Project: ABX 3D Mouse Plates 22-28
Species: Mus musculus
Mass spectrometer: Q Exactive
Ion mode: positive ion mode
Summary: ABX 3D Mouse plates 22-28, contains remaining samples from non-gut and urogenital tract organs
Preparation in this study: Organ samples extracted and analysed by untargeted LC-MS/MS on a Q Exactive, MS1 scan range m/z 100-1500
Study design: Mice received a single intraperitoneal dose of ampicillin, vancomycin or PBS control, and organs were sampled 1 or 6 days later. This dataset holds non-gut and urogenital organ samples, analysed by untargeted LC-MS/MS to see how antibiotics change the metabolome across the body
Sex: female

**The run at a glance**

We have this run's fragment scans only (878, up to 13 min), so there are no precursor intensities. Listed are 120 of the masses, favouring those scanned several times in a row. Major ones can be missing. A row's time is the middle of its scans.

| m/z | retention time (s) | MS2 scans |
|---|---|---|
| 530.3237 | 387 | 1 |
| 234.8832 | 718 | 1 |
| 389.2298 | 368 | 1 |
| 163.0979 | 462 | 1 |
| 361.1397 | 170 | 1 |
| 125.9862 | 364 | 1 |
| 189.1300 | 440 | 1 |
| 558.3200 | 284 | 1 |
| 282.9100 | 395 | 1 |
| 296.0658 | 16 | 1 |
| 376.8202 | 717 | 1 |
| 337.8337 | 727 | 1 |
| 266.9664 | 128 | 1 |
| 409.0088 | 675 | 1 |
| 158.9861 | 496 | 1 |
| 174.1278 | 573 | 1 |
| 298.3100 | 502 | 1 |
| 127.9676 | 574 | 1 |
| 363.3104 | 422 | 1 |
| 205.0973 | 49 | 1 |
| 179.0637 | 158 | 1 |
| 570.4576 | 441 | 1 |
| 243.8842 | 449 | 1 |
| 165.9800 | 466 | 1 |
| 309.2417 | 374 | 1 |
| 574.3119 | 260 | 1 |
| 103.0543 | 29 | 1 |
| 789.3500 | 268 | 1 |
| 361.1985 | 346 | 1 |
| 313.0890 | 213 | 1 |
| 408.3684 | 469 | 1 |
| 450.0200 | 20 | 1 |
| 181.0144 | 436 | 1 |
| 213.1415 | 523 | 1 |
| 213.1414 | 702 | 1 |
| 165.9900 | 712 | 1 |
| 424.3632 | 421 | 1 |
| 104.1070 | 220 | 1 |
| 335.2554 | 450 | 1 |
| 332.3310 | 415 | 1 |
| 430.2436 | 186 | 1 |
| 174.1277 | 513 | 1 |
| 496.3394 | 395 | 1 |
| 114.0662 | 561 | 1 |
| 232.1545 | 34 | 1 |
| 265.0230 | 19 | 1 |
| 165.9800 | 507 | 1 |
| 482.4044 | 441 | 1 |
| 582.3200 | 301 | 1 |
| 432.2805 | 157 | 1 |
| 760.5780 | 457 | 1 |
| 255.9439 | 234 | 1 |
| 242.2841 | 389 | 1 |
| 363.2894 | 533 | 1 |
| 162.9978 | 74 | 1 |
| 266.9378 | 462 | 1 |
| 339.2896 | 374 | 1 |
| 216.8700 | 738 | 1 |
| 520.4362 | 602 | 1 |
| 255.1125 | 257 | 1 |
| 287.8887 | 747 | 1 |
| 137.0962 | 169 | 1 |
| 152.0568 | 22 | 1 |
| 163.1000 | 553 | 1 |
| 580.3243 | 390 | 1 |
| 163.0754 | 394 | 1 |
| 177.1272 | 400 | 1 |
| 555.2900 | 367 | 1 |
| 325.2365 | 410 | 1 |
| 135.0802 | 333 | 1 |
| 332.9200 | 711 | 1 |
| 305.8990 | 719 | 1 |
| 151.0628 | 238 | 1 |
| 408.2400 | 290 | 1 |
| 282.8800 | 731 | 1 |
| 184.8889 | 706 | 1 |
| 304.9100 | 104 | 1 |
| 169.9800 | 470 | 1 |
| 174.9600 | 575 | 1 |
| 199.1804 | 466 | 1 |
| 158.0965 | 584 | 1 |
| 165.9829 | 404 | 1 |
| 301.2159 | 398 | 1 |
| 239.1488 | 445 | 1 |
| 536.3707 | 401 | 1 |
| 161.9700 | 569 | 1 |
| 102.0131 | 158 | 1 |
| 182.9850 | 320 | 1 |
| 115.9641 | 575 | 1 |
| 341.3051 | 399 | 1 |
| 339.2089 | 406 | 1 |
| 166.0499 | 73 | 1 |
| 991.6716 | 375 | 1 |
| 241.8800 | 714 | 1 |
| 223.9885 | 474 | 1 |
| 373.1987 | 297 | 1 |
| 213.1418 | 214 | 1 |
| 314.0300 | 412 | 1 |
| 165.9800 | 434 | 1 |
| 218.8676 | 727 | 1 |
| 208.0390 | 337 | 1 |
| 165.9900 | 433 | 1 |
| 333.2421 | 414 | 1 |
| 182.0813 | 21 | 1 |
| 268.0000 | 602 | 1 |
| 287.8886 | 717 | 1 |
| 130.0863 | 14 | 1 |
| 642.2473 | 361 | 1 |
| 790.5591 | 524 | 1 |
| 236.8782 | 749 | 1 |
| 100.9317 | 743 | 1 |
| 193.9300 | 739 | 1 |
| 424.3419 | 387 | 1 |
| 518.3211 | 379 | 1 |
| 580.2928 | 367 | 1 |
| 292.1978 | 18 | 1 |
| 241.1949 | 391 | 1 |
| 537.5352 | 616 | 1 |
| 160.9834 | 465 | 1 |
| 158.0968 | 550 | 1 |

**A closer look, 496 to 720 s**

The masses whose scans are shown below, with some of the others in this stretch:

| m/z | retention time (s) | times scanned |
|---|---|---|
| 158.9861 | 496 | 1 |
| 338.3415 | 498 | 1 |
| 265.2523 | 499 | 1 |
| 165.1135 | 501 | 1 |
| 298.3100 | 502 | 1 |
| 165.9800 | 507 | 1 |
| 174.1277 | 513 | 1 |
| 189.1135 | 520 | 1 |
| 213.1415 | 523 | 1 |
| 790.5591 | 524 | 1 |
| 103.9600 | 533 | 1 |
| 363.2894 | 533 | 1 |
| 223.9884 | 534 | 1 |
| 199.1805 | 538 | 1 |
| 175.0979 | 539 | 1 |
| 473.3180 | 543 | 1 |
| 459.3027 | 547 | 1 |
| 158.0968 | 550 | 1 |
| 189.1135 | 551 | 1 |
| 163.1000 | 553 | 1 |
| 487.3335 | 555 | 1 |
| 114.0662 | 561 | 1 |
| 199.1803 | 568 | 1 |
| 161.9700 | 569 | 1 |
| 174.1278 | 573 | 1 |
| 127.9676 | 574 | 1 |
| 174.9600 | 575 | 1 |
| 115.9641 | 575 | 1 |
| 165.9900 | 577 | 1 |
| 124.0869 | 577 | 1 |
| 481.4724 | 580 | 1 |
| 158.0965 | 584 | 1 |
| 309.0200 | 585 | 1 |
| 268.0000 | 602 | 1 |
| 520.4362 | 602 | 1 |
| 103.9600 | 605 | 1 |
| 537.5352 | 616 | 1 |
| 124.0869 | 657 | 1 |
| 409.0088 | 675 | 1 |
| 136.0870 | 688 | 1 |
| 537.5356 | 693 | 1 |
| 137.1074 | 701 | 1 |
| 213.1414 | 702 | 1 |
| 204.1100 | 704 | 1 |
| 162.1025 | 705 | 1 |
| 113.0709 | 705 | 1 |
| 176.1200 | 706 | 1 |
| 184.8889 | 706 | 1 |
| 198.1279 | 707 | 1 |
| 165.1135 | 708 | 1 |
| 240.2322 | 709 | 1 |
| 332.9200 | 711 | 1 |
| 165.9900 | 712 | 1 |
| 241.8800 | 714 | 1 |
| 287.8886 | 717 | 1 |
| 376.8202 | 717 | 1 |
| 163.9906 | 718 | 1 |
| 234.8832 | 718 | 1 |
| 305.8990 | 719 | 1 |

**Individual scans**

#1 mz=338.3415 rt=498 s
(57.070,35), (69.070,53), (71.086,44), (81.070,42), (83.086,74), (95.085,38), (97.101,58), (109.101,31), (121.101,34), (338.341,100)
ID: FA 22:1 amide, C22H43NO, [M+H]+ (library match). Class: fatty acid amide.
Assigned peaks:
57.070 C4H9+
69.070 C5H9+
71.086 C5H11+
81.070 C6H9+
83.086 C6H11+
95.085 C7H11+
97.101 C7H13+
109.101 C8H13+
121.101 C9H13+
338.341 precursor

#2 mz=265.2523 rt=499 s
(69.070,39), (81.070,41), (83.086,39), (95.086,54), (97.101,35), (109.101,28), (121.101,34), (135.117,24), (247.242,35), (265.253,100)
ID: Lipid FA 18:1 (C18H34O2, [M+H-H2O]+), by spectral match. Class: fatty acid.
Assigned peaks:
69.070 C5H9+
81.070 C6H9+
83.086 C6H11+
95.086 C7H11+
97.101 C7H13+
109.101 C8H13+
121.101 C9H13+
135.117 C10H15+
247.242 C18H31+ (H2O lost)
265.253 precursor

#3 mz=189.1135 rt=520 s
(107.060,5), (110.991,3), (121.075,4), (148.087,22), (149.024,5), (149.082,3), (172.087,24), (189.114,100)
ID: The ion is C10H13N4+. (p = 1.00).
Assigned peaks:
107.060 C6H7N2+ (C4H6N2 lost)
121.075 C7H9N2+ (C3H4N2 lost)
148.087 C8H10N3+ (C2H3N lost)
149.082 C7H9N4+ (C3H4 lost)
172.087 C10H10N3+ (NH3 lost)
189.114 precursor

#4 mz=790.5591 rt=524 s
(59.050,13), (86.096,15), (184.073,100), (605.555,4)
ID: Likely formula C42H80NO10P ([M+H]+, ion C42H81NO10P+). (p = 0.91). Likely class: Glycerophospholipids.
Assigned peaks:
59.050 C3H7O+
86.096 C5H12N+
184.073 C5H15NO4P+

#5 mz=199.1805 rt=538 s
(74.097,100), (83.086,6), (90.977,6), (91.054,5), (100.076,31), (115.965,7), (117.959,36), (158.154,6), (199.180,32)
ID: Likely formula C11H22N2O ([M+H]+, ion C11H23N2O+). (p = 0.94). Likely class: Organic carbonic acids and derivatives.
Possible structures for C11H22N2O [M+H]+ (probability):
0.38 3-cyclohexyl-1,1-diethylurea, CCN(CC)C(=O)NC1CCCCC1
0.62 something else
Assigned peaks:
74.097 C4H12N+
83.086 C6H11+
91.054 C7H7+
100.076 C5H10NO+ (C6H13N lost)
158.154 C9H20NO+ (C2H3N lost)
199.180 precursor

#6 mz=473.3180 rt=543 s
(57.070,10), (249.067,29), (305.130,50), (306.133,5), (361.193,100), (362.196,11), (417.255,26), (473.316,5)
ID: Likely formula C29H45O3P ([M+H]+, ion C29H46O3P+). (p = 0.94). Likely class: Benzene and substituted derivatives.
Possible structures for C29H45O3P [M+H]+ (probability):
0.25 CC(C)(C)c1ccc(OP(C)(=O)Oc2ccc(C(C)(C)C)cc2C(C)(C)C)c(C(C)(C)C)c1
0.14 bis(2,4-ditert-butylphenyl) methyl phosphite, COP(Oc1ccc(C(C)(C)C)cc1C(C)(C)C)Oc1ccc(C(C)(C)C)cc1C(C)(C)C
0.11 Cc1cc(C(C)(C)C)c(OP(O)Oc2ccc(C(C)(C)C)cc2C(C)(C)C)c(C(C)(C)C)c1
0.50 something else
Assigned peaks:
57.070 C4H9+
249.067 C13H14O3P+
305.130 C17H22O3P+
361.193 C21H30O3P+
417.255 C25H38O3P+ (C4H8 lost)
473.316 precursor

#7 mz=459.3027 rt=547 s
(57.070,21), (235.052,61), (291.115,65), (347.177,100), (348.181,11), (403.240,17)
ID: Likely formula C28H43O3P ([M+H]+, ion C28H44O3P+). (p = 0.91). Likely class: Benzene and substituted derivatives.
Possible structures for C28H43O3P [M+H]+ (probability):
0.49 bis(2,4-ditert-butylphenyl) hydrogen phosphite, CC(C)(C)c1ccc(OP(O)Oc2ccc(C(C)(C)C)cc2C(C)(C)C)c(C(C)(C)C)c1
0.03 bis(3,5-ditert-butylphenyl) hydrogen phosphite, CC(C)(C)c1cc(OP(O)Oc2cc(C(C)(C)C)cc(C(C)(C)C)c2)cc(C(C)(C)C)c1
0.03 bis(3,4-ditert-butylphenyl) hydrogen phosphite, CC(C)(C)c1ccc(OP(O)Oc2ccc(C(C)(C)C)c(C(C)(C)C)c2)cc1C(C)(C)C
0.45 something else
Assigned peaks:
57.070 C4H9+
235.052 C12H12O3P+
291.115 C16H20O3P+
347.177 C20H28O3P+
403.240 C24H36O3P+ (C4H8 lost)

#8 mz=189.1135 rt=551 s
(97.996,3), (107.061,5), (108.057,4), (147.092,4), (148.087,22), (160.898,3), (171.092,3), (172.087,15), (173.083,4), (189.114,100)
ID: The ion is C10H13N4+. (p = 1.00).
Assigned peaks:
107.061 C6H7N2+ (C4H6N2 lost)
147.092 C9H11N2+ (CH2N2 lost)
148.087 C8H10N3+ (C2H3N lost)
172.087 C10H10N3+ (NH3 lost)
173.083 C9H9N4+ (CH4 lost)
189.114 precursor

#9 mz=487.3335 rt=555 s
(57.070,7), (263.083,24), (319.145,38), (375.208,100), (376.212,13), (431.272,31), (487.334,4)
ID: Likely formula C30H47O3P ([M+H]+, ion C30H48O3P+). (p = 0.98). Likely class: Benzene and substituted derivatives.
Possible structures for C30H47O3P [M+H]+ (probability):
0.08 CCP(=O)(Oc1ccc(C(C)(C)C)cc1C(C)(C)C)Oc1ccc(C(C)(C)C)cc1C(C)(C)C (in silico)
0.06 bis(2,4-ditert-butyl-6-methylphenyl) hydrogen phosphite, Cc1cc(C(C)(C)C)cc(C(C)(C)C)c1OP(O)Oc1c(C)cc(C(C)(C)C)cc1C(C)(C)C
0.04 bis(2,4-ditert-butylphenyl) ethyl phosphite, CCOP(Oc1ccc(C(C)(C)C)cc1C(C)(C)C)Oc1ccc(C(C)(C)C)cc1C(C)(C)C
0.04 bis(2,6-ditert-butyl-4-methylphenyl) hydrogen phosphite, Cc1cc(C(C)(C)C)c(OP(O)Oc2c(C(C)(C)C)cc(C)cc2C(C)(C)C)c(C(C)(C)C)c1
0.78 something else
Assigned peaks:
57.070 C4H9+
263.083 C14H16O3P+
319.145 C18H24O3P+
375.208 C22H32O3P+
431.272 C26H40O3P+ (C4H8 lost)
487.334 precursor

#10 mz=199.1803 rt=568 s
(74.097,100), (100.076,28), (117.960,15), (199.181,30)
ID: Likely formula C11H22N2O ([M+H]+, ion C11H23N2O+). (p = 0.98). Likely class: Organic carbonic acids and derivatives.
Possible structures for C11H22N2O [M+H]+ (probability):
0.35 3-cyclohexyl-1,1-diethylurea, CCN(CC)C(=O)NC1CCCCC1
0.65 something else
Assigned peaks:
74.097 C4H12N+
100.076 C5H10NO+ (C6H13N lost)
199.181 precursor

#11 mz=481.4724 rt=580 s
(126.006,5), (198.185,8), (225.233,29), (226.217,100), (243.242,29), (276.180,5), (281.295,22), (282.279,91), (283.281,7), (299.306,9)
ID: Likely formula C30H60N2O2 ([M+H]+, ion C30H61N2O2+). (p = 0.96).
Possible structures for C30H60N2O2 [M+H]+ (probability):
0.18 CCCCCCCCCCCCCCCC(=O)NCCNC(=O)CCCCCCCCCCC (in silico)
0.82 something else
Assigned peaks:
198.185 C12H24NO+
225.233 C14H29N2+
226.217 C14H28NO+
243.242 C14H31N2O+
281.295 C18H37N2+
282.279 C18H36NO+
299.306 C18H39N2O+

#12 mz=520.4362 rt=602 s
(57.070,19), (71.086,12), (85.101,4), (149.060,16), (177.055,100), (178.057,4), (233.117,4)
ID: Likely formula C32H54O4 ([M+NH4]+, ion C32H58NO4+). (p = 0.97).
Assigned peaks:
57.070 C4H9+
71.086 C5H11+
85.101 C6H13+
149.060 C9H9O2+
177.055 C10H9O3+
233.117 C14H17O3+

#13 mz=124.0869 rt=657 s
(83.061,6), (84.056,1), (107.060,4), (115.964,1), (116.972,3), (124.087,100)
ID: The ion is C6H10N3+. (p = 1.00). Likely class: Diazines.
Assigned peaks:
83.061 C4H7N2+ (C2H3N lost)
84.056 C3H6N3+ (C3H4 lost)
107.060 C6H7N2+ (NH3 lost)
124.087 precursor

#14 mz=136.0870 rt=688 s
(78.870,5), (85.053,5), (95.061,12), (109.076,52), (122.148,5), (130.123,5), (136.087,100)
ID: Likely formula C7H9N3 ([M+H]+, ion C7H10N3+). (p = 0.94).
Possible structures for C7H9N3 [M+H]+ (probability):
0.22 6,7-dihydro-5H-cyclopenta[d]pyrimidin-4-amine, Nc1ncnc2c1CCC2
0.04 5-ethylpyridine-2,3-diimine, CCC1=CC(=N)C(=N)N=C1
0.74 something else
Assigned peaks:
95.061 C5H7N2+ (C2H3N lost)
109.076 C6H9N2+ (HCN lost)
136.087 precursor

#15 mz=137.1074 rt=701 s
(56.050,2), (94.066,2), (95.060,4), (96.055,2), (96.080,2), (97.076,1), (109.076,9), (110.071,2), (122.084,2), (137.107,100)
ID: The ion is C8H13N2+. (p = 1.00).
Possible structures for C8H12N2 [M+H]+ (probability):
0.28 2-Isopropyl-5-methylpyrazine, Cc1cnc(C(C)C)cn1
0.08 2-ethyl-3,5-dimethylpyrazine, CCc1ncc(C)nc1C
0.06 2,3,5,6-Tetramethylpyrazine, Cc1nc(C)c(C)nc1C
0.04 3-Ethyl-2,5-dimethylpyrazine, CCc1nc(C)cnc1C
0.54 something else
Assigned peaks:
56.050 C3H6N+ (C5H7N lost)
94.066 C6H8N+ (C2H5N lost)
95.060 C5H7N2+ (C3H6 lost)
96.080 C6H10N+ (C2H3N lost)
97.076 C5H9N2+ (C3H4 lost)
109.076 C6H9N2+ (C2H4 lost)
122.084 C7H10N2+•
137.107 precursor

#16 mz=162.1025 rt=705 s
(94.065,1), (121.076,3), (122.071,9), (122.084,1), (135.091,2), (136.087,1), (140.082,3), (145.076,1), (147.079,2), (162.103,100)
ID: The ion is C9H12N3+. (p = 1.00).
Assigned peaks:
94.065 C6H8N+ (C3H4N2 lost)
121.076 C7H9N2+ (C2H3N lost)
122.071 C6H8N3+ (C3H4 lost)
122.084 C7H10N2+•
135.091 C8H11N2+ (HCN lost)
136.087 C7H10N3+ (C2H2 lost)
145.076 C9H9N2+ (NH3 lost)
147.079 C8H9N3+•
162.103 precursor

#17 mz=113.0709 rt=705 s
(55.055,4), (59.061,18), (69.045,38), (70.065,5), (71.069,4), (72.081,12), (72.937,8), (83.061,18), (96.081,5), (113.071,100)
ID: Likely formula C5H8N2O ([M+H]+, ion C5H9N2O+). (p = 0.90).
Possible structures for C5H8N2O [M+H]+ (probability):
0.18 OCCn1ccnc1
0.82 something else
Assigned peaks:
55.055 C4H7+ (CH2N2O lost)
59.061 C2H7N2+ (C3H2O lost)
69.045 C3H5N2+ (C2H4O lost)
70.065 C4H8N+ (HNCO lost)
83.061 C4H7N2+ (CH2O lost)
113.071 precursor

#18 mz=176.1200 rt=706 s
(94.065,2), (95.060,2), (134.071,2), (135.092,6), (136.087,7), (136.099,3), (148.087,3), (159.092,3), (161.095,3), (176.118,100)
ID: The ion is C10H14N3+. (p = 0.92).
Assigned peaks:
94.065 C6H8N+ (C4H6N2 lost)
95.060 C5H7N2+ (C5H7N lost)
134.071 C7H8N3+ (C3H6 lost)
135.092 C8H11N2+ (C2H3N lost)
136.087 C7H10N3+ (C3H4 lost)
136.099 C8H12N2+•
148.087 C8H10N3+ (C2H4 lost)
159.092 C10H11N2+ (NH3 lost)
161.095 C9H11N3+•
176.118 precursor

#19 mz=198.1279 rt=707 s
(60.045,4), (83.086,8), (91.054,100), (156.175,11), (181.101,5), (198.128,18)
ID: The ion is C14H16N+. (p = 1.00). Likely class: Benzene and substituted derivatives.
Assigned peaks:
83.086 C6H11+
91.054 C7H7+
181.101 C14H13+ (NH3 lost)
198.128 precursor

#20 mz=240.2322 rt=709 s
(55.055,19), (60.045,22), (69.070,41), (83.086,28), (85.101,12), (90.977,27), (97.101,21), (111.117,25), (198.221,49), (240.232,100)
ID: The ion is C15H30NO+. (p = 1.00).
Assigned peaks:
55.055 C4H7+
60.045 C2H6NO+
69.070 C5H9+
83.086 C6H11+
85.101 C6H13+
97.101 C7H13+
111.117 C8H15+
198.221 C13H28N+ (C2H2O lost)
240.232 precursor

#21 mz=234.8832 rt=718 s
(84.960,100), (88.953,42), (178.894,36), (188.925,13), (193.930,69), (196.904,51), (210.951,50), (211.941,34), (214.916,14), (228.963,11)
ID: Reads as inorganic or metal-containing ion. (p = 0.80)

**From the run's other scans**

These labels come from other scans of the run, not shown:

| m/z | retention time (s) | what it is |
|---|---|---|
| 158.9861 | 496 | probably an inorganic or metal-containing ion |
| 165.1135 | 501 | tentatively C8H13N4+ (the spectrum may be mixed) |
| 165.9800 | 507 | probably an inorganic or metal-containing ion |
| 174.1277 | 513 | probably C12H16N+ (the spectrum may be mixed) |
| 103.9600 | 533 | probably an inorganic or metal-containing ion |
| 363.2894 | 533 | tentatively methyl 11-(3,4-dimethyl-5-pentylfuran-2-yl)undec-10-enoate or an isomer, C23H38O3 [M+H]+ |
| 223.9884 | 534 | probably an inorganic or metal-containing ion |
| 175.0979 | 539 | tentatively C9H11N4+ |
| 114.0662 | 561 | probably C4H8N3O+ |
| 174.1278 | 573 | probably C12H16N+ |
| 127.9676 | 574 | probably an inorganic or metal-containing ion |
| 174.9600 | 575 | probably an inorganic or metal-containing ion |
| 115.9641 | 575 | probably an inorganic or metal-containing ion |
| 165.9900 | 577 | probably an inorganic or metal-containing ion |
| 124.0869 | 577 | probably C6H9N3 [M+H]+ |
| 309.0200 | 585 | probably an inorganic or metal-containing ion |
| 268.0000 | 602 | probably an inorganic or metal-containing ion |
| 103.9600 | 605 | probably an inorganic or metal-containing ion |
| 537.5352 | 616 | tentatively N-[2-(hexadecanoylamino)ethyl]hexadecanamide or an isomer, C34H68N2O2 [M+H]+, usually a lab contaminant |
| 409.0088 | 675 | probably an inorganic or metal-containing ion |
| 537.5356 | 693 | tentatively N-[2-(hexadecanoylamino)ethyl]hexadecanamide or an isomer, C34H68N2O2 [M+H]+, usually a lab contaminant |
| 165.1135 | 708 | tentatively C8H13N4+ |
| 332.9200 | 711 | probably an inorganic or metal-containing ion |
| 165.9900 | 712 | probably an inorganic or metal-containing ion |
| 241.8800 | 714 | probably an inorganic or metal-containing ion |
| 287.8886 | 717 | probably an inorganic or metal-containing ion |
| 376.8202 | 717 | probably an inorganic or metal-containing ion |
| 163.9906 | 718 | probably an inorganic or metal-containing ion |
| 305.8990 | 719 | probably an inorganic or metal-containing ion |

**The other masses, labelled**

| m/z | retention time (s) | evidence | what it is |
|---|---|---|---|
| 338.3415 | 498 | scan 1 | putatively FA 22:1 amide, C22H43NO [M+H]+, usually a lab contaminant |
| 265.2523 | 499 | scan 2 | putatively FA 18:1, C18H34O2 [M+H-H2O]+ |
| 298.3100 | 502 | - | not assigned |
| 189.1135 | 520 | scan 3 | C10H13N4+ |
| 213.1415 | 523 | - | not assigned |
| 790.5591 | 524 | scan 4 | probably C42H80NO10P [M+H]+ |
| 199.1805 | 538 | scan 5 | probably C11H22N2O [M+H]+ |
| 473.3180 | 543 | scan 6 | probably C29H45O3P [M+H]+ |
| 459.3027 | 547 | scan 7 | probably C28H43O3P [M+H]+ |
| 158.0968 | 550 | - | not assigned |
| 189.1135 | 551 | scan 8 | C10H13N4+ |
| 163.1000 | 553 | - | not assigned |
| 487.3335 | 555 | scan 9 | probably C30H47O3P [M+H]+ |
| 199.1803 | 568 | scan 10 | probably C11H22N2O [M+H]+ |
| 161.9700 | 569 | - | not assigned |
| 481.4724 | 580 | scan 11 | probably C30H60N2O2 [M+H]+ |
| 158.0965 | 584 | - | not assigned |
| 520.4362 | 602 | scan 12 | probably C32H54O4 [M+NH4]+ |
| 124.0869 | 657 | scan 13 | C6H10N3+ |
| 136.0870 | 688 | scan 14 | probably C7H9N3 [M+H]+ |
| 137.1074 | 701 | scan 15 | C8H13N2+ |
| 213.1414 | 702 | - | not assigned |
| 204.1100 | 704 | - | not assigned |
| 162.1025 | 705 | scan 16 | C9H12N3+ |
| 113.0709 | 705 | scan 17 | probably C5H8N2O [M+H]+ |
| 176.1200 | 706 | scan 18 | C10H14N3+ |
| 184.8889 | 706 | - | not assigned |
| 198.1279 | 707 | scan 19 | C14H16N+ |
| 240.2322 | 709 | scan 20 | C15H30NO+ |
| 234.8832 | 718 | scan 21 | probably an inorganic or metal-containing ion |